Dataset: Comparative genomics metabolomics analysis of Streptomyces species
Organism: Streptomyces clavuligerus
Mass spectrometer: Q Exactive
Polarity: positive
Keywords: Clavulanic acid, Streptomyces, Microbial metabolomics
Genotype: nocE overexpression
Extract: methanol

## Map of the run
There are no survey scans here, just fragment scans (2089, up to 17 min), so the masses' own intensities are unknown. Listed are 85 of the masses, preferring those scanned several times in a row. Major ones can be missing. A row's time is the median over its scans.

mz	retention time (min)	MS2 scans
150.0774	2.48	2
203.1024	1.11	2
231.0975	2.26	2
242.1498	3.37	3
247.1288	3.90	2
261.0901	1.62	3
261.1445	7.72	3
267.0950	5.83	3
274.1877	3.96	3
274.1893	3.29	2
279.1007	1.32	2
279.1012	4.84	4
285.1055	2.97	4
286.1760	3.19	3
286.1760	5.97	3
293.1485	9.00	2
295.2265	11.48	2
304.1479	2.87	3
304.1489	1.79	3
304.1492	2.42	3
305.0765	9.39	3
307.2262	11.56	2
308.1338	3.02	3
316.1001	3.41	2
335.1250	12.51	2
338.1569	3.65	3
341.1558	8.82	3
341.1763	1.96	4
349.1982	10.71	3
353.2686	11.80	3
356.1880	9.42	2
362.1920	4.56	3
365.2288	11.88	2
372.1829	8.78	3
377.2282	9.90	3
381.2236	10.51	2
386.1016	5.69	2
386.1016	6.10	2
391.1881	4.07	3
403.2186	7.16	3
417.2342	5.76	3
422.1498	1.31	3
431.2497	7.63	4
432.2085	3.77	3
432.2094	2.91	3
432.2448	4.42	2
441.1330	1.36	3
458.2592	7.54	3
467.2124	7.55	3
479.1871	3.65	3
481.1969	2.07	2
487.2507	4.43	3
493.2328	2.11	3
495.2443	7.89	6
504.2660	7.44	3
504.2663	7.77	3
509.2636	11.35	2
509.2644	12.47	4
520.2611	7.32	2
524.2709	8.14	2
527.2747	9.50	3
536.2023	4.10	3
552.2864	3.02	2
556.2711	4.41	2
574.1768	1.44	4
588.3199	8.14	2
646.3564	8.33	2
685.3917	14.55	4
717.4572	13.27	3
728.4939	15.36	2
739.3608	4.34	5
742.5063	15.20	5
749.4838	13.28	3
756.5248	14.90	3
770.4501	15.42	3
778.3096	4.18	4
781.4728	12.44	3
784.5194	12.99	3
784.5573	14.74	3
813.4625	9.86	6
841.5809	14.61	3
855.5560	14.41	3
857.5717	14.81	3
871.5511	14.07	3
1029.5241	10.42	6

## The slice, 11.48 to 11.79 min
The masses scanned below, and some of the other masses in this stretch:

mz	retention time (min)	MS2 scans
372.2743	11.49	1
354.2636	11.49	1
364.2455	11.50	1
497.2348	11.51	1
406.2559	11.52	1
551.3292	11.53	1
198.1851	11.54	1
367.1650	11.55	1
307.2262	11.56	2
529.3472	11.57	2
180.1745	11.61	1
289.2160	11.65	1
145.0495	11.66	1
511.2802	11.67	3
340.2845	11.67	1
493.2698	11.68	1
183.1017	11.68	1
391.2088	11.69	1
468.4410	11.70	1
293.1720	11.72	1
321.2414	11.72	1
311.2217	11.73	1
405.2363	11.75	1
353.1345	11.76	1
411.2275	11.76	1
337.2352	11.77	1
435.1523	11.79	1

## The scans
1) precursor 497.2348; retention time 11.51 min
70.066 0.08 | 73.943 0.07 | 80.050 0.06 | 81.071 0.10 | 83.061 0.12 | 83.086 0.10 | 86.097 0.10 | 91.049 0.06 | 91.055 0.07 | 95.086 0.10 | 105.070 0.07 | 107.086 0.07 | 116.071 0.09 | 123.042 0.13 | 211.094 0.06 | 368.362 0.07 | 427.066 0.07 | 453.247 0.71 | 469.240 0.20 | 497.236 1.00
Losses from the precursor: CO to 469.240, CO2 to 453.247. By mass alone: 95.086 C7H11+, 86.097 C5H12N+, 83.086 C6H11+, 83.061 C4H7N2+, 81.071 C6H9+.

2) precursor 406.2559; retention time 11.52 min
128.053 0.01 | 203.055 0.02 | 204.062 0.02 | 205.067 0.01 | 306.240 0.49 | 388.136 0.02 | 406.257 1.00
Best ion formula, uncertain: C21H37NNaO5+.

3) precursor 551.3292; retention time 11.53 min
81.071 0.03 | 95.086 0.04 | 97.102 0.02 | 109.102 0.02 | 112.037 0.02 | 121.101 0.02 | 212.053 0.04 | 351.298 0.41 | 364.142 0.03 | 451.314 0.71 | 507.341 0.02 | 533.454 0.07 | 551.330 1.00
Likely formula C27H48N2O8 ([M+Na]+, ion C27H48N2NaO8+).

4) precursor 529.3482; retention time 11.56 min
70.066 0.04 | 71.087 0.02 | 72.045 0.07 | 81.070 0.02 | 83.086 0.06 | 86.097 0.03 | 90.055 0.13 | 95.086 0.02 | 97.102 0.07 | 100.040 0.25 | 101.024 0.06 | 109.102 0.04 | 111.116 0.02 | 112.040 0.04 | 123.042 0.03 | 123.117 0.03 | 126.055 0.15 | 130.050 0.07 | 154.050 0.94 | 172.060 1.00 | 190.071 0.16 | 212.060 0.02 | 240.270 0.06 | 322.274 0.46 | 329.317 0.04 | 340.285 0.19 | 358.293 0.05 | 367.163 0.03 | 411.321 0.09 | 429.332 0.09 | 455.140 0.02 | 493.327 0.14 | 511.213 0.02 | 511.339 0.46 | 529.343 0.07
Appears at about the same time as scan 3, and together they fit one molecule, C27H48N2O8, as [M+Na]+ there and [M+H]+ here. The ion is then C27H49N2O8+.

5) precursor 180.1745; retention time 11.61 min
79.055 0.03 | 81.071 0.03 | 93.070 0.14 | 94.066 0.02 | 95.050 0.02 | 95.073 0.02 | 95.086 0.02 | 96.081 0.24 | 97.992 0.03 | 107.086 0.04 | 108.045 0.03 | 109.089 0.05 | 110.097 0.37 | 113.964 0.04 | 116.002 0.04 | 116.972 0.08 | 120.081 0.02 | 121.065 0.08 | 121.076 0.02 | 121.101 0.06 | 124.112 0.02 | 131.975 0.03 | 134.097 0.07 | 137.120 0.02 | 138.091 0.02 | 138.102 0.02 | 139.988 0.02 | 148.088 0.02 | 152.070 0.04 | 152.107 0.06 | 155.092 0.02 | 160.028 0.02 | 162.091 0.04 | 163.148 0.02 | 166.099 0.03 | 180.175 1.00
Losses from the precursor: C3H9N to 121.101. Likely formula C12H21N ([M+H]+, ion C12H22N+).

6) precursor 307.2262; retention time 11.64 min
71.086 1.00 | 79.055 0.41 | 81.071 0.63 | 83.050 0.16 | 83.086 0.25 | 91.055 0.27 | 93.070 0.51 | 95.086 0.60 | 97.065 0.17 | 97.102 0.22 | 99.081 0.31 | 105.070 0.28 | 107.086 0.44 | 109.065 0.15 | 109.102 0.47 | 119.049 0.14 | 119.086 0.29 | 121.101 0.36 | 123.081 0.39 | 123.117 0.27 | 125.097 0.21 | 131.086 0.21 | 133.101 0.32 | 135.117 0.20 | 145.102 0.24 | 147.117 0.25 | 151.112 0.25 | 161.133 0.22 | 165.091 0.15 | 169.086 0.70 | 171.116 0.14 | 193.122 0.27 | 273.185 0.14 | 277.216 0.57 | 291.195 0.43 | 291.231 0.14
Composition C19H31O3+; not identified further.

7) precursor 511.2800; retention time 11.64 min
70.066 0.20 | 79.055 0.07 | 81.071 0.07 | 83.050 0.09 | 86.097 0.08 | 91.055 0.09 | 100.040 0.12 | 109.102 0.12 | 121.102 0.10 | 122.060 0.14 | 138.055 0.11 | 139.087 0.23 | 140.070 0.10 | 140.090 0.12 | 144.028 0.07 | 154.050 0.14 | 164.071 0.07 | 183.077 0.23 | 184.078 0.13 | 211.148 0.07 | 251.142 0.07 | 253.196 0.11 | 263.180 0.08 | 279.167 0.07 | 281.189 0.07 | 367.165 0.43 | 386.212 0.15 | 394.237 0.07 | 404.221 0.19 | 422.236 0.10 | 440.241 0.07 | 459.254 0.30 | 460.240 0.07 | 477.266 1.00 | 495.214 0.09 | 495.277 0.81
Composition C29H39N2O6+; not identified further. A better scan would help confirm this. Some main peaks are unassigned, so the spectrum may be mixed.

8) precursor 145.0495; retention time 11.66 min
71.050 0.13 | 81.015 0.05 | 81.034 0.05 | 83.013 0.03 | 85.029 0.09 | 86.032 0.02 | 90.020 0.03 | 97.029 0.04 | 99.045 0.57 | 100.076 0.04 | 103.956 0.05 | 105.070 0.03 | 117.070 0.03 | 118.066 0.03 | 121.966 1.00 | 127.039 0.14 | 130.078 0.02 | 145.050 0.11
Losses from the precursor: H2O to 127.039, CH2O2 to 99.045, C2H2O3 to 71.050. Composition C6H9O4+; not identified further.

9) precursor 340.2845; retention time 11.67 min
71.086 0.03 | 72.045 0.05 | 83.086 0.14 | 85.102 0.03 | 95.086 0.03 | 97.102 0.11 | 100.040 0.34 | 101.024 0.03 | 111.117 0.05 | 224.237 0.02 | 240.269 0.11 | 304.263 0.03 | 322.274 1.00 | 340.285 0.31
Likely formula C20H37NO3 ([M+H]+, ion C20H38NO3+). Class: Fatty Acyls.
Ranked candidates for C20H37NO3 [M+H]+: CCCCCCC=CCCCCCCCCNC(=O)CCC(=O)O (in silico), p=0.20; something else, p=0.80

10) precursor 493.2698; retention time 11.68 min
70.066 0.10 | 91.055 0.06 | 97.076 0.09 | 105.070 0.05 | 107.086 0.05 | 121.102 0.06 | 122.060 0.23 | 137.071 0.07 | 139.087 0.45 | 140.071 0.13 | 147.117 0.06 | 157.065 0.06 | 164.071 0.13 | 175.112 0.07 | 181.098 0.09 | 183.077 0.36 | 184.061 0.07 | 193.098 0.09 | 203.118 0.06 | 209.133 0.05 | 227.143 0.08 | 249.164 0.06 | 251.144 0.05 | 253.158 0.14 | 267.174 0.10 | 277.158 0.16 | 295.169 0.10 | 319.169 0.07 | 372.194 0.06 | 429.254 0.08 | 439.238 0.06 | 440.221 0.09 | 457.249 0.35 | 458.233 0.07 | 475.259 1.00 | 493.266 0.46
Likely formula C29H36N2O5 ([M+H]+, ion C29H37N2O5+). Class: Organooxygen compounds.
Ranked candidates for C29H36N2O5 [M+H]+: CC(=O)C1C(C)CC2C1C=CC1C3CC=CC(=O)NCCCc4[nH]c(O)c(c4O)C(=O)C=CC3CC12, p=0.34; something else, p=0.66

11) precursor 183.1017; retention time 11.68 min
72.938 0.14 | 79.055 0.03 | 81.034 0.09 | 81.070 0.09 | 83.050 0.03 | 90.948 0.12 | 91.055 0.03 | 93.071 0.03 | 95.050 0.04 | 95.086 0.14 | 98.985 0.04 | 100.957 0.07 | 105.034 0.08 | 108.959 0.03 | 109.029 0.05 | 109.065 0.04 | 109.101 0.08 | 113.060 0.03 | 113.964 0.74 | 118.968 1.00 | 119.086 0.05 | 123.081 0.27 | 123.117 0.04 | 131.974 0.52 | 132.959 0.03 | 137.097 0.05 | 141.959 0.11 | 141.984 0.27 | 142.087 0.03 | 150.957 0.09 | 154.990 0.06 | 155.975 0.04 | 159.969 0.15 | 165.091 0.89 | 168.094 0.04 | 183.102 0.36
Losses from the precursor: H2O to 165.091, C2H4O2 to 123.081. Likely formula C10H14O3 ([M+H]+, ion C10H15O3+). Some main peaks are unassigned, so the spectrum may be mixed.

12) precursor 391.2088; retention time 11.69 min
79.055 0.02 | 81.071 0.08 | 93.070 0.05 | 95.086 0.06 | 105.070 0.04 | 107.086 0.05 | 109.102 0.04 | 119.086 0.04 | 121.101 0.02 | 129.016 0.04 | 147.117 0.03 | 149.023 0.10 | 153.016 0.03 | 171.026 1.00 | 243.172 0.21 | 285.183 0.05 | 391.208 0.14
Likely formula C20H32O6 ([M+Na]+, ion C20H32NaO6+). Class: Prenol lipids.

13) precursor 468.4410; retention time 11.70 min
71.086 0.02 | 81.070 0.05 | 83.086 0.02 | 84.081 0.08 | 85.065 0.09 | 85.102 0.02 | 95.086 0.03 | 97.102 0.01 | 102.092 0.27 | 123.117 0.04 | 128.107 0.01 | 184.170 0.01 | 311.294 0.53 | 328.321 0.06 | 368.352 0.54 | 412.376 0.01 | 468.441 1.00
[M+H]+ of C29H57NO3; probably CCCCCCCCCCCCCCCCCC(=O)OCCN1C(C)(C)CC(O)CC1(C)C or a near isomer. Class: Fatty Acyls.

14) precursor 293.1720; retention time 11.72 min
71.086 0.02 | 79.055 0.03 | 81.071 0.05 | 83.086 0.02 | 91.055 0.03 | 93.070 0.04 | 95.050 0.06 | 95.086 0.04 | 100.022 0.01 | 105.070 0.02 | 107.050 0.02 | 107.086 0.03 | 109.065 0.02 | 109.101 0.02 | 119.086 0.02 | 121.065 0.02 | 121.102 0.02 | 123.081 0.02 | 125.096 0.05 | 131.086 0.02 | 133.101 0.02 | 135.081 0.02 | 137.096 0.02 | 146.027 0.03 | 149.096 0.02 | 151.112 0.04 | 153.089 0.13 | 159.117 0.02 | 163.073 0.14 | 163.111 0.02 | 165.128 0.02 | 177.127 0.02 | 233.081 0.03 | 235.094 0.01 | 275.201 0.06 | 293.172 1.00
Likely formula C15H26O4 ([M+Na]+, ion C15H26NaO4+).

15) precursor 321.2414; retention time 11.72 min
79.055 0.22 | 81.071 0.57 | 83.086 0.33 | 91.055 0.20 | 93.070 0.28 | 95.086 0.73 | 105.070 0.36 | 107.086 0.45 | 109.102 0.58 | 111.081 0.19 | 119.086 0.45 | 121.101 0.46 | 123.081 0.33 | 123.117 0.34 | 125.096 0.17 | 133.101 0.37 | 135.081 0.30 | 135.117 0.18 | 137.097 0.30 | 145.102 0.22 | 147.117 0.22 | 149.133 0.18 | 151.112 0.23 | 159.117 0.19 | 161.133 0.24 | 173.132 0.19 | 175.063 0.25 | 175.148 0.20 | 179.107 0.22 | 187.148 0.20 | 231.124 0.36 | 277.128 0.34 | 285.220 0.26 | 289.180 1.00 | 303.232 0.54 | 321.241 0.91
Losses from the precursor: H2O to 303.232, 2 H2O to 285.220. Likely formula C20H32O3 ([M+H]+, ion C20H33O3+).
Ranked candidates for C20H32O3 [M+H]+: CC1=C(CCC(C)CC(=O)O)C2(C)CCCC(C)(C)C2C(=O)C1, p=0.22; something else, p=0.78

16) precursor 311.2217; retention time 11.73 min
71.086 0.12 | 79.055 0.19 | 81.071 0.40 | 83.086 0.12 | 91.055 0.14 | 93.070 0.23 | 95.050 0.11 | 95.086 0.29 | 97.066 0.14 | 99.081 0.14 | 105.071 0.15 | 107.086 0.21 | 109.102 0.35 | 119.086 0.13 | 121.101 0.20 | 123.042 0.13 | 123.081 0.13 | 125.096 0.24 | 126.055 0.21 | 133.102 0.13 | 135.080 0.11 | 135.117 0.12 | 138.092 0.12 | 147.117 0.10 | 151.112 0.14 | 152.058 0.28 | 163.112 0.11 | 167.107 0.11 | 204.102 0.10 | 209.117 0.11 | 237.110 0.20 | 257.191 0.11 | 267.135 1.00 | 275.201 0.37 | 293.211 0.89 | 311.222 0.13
Losses from the precursor: H2O to 293.211, 2 H2O to 275.201, 3 H2O to 257.191. Composition C18H31O4+; not identified further.

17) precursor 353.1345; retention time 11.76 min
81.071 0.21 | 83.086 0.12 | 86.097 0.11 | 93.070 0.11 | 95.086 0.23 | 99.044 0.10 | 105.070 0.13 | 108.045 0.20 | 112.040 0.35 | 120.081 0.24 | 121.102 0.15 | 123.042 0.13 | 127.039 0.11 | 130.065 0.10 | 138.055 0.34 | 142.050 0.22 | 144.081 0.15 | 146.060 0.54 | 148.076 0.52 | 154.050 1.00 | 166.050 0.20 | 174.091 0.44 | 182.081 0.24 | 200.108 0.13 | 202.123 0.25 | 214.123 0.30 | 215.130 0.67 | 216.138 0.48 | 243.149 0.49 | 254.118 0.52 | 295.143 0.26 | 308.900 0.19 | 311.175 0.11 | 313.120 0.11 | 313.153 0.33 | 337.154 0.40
By mass alone: 154.050 C7H8NO3+, 138.055 C7H8NO2+, 120.081 C8H10N+, 112.040 C5H6NO2+, 95.086 C7H11+. Possible markers: 120.081 (phenylalanine immonium). Tentative formulas, best first: C16H21N2O7+, score 0.46.

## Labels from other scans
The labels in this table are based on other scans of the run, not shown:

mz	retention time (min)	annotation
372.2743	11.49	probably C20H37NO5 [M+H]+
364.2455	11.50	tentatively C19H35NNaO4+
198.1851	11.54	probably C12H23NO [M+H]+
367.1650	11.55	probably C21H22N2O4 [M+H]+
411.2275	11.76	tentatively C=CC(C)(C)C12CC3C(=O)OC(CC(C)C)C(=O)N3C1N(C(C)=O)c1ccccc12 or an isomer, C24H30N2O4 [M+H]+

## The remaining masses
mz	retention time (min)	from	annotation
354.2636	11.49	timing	probably [M+H-H2O]+ of the molecule that gives 372.2743 (C20H37NO5)
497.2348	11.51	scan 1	unlabelled
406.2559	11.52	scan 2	tentatively C21H37NNaO5+
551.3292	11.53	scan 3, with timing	probably [M+Na]+ of the molecule that gives 529.3472 (C27H48N2O8)
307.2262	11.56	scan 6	C19H31O3+
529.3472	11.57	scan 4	probably C27H48N2O8 [M+H]+
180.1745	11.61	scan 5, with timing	probably [M+H-H2O]+ of the molecule that gives 198.1851 (C12H23NO)
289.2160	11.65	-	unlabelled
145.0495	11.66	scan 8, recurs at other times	probably C6H9O4+ (perhaps background, or a peak's tail)
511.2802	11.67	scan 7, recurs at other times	probably C29H39N2O6+ (the spectrum may be mixed) (perhaps background, or a peak's tail)
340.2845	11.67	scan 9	probably C20H37NO3 [M+H]+
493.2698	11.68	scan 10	probably C29H36N2O5 [M+H]+
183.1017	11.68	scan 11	probably C10H14O3 [M+H]+ (the spectrum may be mixed)
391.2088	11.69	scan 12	probably C20H32O6 [M+Na]+
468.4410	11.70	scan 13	likely CCCCCCCCCCCCCCCCCC(=O)OCCN1C(C)(C)CC(O)CC1(C)C or an isomer, C29H57NO3 [M+H]+, usually a lab contaminant
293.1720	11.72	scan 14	probably C15H26O4 [M+Na]+
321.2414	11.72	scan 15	probably C20H32O3 [M+H]+
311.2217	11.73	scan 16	C18H31O4+
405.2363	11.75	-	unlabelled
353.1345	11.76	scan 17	unlabelled
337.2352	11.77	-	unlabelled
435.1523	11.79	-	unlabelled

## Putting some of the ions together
- At 11.49 min, 2 masses probably come from one molecule, C20H37NO5: 372.2743 [M+H]+ and 354.2636 [M+H-H2O]+.
- At 11.54 min, 2 masses probably come from one molecule, C12H23NO: 198.1851 [M+H]+ and 180.1745 [M+H-H2O]+.
- At 11.57 min, 2 masses probably come from one molecule, C27H48N2O8: 529.3472 [M+H]+ and 551.3292 [M+Na]+.